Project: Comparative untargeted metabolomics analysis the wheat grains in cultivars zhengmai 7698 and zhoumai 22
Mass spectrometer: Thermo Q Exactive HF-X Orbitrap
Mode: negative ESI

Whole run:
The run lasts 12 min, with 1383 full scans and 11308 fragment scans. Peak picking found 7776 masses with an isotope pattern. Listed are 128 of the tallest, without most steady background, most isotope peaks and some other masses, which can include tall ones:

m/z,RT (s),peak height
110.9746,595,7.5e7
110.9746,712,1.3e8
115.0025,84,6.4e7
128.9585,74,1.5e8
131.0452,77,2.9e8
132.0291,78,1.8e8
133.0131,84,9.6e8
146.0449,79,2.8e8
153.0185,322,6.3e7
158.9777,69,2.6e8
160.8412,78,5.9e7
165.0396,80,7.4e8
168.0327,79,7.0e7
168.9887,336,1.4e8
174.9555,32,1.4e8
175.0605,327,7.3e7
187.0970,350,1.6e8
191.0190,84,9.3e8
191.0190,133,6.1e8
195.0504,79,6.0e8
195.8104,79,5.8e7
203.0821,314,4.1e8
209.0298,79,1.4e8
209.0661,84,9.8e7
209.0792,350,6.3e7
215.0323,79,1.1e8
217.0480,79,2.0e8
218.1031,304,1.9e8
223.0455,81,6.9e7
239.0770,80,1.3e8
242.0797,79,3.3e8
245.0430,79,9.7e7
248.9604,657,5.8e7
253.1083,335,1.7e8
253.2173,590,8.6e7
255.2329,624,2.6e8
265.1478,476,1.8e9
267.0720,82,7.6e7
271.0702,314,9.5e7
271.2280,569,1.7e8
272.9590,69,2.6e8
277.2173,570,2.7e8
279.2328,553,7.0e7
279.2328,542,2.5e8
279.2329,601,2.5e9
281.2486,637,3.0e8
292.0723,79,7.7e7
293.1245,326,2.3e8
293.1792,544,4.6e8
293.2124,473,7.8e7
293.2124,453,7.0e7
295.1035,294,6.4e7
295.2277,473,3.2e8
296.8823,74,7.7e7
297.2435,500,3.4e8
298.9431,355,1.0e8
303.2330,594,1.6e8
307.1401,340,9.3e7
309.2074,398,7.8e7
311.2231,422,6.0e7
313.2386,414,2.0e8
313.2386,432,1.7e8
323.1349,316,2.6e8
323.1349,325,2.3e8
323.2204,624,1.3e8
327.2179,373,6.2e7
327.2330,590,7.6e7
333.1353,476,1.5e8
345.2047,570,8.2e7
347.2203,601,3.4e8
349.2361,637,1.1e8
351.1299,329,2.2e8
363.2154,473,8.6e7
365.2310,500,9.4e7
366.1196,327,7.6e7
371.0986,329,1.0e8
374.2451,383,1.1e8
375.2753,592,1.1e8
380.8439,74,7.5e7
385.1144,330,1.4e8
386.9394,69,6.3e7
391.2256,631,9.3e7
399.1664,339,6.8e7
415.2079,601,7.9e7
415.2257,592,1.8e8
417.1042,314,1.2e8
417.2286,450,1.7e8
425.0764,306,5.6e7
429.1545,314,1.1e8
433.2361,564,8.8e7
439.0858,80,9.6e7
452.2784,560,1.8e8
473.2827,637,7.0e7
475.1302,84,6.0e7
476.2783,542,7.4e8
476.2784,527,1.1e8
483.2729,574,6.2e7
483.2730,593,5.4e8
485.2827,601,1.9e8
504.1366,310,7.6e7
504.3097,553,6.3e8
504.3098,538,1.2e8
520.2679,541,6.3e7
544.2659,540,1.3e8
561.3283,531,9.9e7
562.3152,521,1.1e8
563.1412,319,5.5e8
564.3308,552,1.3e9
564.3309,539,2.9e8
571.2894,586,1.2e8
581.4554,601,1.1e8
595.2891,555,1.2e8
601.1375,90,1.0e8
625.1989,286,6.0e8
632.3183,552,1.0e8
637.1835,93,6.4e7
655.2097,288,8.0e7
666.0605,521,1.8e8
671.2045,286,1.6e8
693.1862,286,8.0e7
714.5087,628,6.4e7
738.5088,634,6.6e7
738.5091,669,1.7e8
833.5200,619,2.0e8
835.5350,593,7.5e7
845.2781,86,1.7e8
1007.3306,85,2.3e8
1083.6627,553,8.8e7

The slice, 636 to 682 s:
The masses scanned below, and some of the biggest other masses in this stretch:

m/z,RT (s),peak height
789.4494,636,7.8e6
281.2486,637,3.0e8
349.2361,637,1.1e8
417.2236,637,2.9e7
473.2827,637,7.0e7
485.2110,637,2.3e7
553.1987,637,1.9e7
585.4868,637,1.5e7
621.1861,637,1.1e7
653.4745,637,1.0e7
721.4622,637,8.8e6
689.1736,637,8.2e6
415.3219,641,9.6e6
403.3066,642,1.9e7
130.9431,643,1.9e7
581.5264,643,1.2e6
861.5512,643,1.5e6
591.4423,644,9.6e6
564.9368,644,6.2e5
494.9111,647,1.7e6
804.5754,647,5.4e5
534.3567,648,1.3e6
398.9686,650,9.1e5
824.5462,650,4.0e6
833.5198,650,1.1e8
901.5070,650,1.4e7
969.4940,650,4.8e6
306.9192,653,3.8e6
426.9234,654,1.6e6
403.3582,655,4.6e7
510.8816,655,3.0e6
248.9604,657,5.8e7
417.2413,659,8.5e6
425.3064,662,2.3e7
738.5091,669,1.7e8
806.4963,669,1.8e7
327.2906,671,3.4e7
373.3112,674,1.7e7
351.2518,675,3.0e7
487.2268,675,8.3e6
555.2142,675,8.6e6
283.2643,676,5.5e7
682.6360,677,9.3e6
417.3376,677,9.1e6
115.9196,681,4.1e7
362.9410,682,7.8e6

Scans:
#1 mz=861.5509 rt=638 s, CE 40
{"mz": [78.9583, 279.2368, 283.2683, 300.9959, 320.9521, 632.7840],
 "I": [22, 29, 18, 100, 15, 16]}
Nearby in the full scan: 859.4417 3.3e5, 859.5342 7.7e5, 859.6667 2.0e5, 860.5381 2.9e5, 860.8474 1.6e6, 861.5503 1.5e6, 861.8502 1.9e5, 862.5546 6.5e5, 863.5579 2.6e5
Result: Tentatively the lipid PI 36:2 (C45H83O13P, [M-H]-). Confidence 0.67. The spectrum may be mixed.
Peaks:
78.9583 O3P-
300.9959 C7H10O11P-

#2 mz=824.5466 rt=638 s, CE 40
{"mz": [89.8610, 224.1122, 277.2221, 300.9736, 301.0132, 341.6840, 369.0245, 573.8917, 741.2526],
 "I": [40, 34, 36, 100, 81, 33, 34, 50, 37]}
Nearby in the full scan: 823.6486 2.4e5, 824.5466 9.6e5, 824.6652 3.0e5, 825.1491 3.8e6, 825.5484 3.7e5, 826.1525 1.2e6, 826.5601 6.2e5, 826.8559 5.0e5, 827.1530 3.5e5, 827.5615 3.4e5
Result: Best ion formula, uncertain: C45H79NO10P-. This scan alone may not settle the call. The spectrum may be mixed.

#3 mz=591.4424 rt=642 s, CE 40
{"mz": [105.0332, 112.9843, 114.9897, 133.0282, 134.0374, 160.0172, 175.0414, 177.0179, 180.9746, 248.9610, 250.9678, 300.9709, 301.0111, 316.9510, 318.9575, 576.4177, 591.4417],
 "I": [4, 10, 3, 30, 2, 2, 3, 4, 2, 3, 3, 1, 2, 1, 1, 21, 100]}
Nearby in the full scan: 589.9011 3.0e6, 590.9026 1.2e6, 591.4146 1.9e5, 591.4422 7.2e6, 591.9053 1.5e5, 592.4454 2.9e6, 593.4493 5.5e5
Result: Tentatively Sitostanyl ferulate, CCC(CCC(C)C1CCC2C3CCC4CC(OC(=O)C=Cc5ccc(O)c(OC)c5)CCC4(C)C3CCC12C)C(C)C or a related isomer (C39H60O4, [M-H]-). Confidence 0.51.
Ranked candidates for C39H60O4 [M-H]-:
Sitostanyl ferulate, CCC(CCC(C)C1CCC2C3CCC4CC(OC(=O)C=Cc5ccc(O)c(OC)c5)CCC4(C)C3CCC12C)C(C)C, p=12%
not listed, p=88%
Peaks:
105.0332 C7H5O-
133.0282 C8H5O2-
177.0179 C9H5O4-
591.4417 C39H59O4- precursor

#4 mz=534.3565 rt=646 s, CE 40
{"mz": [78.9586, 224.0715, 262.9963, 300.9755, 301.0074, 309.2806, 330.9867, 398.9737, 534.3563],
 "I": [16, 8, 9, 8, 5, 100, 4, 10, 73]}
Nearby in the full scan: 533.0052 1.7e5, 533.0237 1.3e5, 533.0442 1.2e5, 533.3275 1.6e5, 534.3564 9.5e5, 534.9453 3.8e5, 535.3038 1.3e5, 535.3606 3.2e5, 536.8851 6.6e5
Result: Best ion formula, uncertain: C27H53NO7P-. This ion alone may not settle the call.

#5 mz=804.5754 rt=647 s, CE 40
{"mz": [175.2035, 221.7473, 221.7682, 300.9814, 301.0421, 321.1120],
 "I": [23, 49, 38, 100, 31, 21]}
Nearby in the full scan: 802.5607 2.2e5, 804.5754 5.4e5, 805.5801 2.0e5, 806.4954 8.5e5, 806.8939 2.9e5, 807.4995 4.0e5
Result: Best ion formula, uncertain: C43H83NO10P-. Much of the strong signal is not assigned to this ion.

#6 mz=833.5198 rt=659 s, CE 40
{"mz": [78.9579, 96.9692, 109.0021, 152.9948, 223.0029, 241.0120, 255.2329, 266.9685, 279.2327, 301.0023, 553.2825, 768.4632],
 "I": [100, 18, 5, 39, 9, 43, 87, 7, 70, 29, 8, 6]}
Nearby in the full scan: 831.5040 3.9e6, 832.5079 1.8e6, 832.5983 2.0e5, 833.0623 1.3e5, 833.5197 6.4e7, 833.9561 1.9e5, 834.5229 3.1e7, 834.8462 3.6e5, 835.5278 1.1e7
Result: Lipid: PI 16:0_18:2 (C43H79O13P, [M-H]-).
Peaks:
78.9579 O3P-
96.9692 H2O4P-
152.9948 C3H6O5P-

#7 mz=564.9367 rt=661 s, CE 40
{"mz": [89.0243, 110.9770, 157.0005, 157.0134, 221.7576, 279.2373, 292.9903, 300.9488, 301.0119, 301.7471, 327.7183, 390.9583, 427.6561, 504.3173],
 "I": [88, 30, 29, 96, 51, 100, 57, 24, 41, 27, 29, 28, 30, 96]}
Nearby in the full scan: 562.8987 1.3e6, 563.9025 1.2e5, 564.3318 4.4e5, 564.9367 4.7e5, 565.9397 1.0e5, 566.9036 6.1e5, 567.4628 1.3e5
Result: No formula scored well. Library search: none.

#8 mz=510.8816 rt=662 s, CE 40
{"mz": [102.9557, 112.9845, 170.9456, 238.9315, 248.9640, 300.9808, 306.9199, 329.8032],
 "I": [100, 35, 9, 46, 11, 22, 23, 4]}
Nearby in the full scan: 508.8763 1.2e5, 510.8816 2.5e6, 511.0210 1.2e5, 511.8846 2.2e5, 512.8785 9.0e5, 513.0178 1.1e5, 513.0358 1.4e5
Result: Reads as inorganic or metal-containing ion. Confidence 0.80.

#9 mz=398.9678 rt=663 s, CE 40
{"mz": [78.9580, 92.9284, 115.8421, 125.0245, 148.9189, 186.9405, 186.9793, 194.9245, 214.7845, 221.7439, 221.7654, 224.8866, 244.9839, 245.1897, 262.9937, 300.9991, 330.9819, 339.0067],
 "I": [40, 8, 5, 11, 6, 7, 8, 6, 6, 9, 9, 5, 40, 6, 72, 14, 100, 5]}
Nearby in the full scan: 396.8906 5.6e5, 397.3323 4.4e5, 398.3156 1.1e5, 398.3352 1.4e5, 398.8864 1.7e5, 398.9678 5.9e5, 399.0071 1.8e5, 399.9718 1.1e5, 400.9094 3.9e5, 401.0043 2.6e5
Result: Reads as inorganic or metal-containing ion. Confidence 0.80. The spectrum may be mixed.

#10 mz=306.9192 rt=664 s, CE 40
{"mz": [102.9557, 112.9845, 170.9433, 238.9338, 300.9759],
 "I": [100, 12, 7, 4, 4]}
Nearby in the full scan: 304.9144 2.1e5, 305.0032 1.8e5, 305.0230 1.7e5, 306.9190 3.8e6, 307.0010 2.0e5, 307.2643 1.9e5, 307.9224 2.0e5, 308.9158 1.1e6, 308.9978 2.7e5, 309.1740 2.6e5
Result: Reads as inorganic or metal-containing ion. Confidence 0.80.

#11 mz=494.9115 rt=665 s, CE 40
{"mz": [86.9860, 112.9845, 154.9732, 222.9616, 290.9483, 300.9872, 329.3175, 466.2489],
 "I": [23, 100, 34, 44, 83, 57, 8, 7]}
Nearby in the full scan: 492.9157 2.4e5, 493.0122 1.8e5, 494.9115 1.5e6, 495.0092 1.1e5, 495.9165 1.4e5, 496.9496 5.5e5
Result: Reads as inorganic or metal-containing ion. Confidence 0.80.

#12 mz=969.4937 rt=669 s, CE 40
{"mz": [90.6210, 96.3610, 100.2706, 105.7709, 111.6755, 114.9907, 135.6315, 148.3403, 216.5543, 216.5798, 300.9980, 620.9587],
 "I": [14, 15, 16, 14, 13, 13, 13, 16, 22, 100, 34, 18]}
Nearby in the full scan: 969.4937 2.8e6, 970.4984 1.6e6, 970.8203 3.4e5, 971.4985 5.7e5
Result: Best ion formula, uncertain: C47H77F3O15P-. This ion alone may not settle the call. Much of the strong signal is not assigned to this ion.

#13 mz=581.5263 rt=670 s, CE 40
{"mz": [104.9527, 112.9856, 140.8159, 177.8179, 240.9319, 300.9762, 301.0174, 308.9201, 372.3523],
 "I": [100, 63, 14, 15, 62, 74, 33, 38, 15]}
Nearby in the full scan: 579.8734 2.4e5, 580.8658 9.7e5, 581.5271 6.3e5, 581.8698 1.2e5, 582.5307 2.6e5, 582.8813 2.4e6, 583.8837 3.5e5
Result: Reads as inorganic or metal-containing ion. Confidence 0.80. The spectrum may be mixed.

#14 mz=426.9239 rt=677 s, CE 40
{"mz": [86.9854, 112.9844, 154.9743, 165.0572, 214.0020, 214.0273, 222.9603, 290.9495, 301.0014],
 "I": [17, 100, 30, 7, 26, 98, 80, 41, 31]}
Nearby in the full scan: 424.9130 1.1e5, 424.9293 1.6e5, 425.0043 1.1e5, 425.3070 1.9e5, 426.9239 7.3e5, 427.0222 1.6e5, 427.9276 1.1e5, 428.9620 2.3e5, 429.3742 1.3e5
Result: Reads as inorganic or metal-containing ion. Confidence 0.80.

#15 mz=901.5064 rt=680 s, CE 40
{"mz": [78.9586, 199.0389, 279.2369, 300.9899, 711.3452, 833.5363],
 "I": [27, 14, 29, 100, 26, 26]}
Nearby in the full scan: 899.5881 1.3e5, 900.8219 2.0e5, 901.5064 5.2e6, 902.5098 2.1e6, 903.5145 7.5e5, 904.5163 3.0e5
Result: This mass peaks at the same time as that of scan 6, and together they fit one molecule, C43H79O13P, as [M-H]- there and [M-H+HCOONa]- here. Without that clue: Best ion formula, uncertain: C46H78O15P-. This ion alone may not settle the call. Confidence 0.74.
Peaks:
78.9586 O3P-
199.0389 C12H7O3-
711.3452 C36H56O12P-

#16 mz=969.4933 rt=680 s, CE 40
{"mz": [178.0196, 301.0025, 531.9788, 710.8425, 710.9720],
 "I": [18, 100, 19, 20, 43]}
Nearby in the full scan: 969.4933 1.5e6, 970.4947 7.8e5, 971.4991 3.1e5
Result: Best ion formula, uncertain: C47H77F3O15P-. This ion alone may not settle the call.

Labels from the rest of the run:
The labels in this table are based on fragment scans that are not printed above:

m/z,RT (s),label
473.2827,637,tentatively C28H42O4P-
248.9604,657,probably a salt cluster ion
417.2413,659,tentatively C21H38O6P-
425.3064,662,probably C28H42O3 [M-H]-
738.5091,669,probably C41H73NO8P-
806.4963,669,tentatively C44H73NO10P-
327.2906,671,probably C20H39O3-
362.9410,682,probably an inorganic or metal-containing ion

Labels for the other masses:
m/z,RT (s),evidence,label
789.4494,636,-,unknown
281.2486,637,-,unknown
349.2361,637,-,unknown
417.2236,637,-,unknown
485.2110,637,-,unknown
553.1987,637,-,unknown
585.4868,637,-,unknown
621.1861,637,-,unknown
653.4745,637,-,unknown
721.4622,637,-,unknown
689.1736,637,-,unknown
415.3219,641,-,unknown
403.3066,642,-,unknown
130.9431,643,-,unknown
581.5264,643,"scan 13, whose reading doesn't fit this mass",unknown
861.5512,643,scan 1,"tentatively PI 36:2, C45H83O13P [M-H]- (the spectrum may be mixed)"
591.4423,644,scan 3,"tentatively Sitostanyl ferulate or an isomer, C39H60O4 [M-H]-"
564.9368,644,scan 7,unknown
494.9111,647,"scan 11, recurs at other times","probably an inorganic or metal-containing ion (perhaps background, or a peak's tail)"
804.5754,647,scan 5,tentatively C43H83NO10P- (the spectrum may be mixed)
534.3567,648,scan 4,tentatively C27H53NO7P-
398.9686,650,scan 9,probably an inorganic or metal-containing ion
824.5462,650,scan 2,tentatively C45H79NO10P- (the spectrum may be mixed)
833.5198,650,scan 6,"PI 16:0_18:2, C43H79O13P [M-H]-"
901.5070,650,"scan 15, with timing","tentatively C46H78O15P-, though it may just be [M-H+HCOONa]- of the molecule that gives 833.5198 (PI 16:0_18:2)"
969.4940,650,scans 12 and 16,tentatively C47H77F3O15P- (the spectrum may be mixed)
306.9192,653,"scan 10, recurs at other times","probably an inorganic or metal-containing ion (perhaps background, or a peak's tail)"
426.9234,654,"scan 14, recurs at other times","probably an inorganic or metal-containing ion (perhaps background, or a peak's tail)"
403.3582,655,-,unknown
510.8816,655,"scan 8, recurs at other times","probably an inorganic or metal-containing ion (perhaps background, or a peak's tail)"
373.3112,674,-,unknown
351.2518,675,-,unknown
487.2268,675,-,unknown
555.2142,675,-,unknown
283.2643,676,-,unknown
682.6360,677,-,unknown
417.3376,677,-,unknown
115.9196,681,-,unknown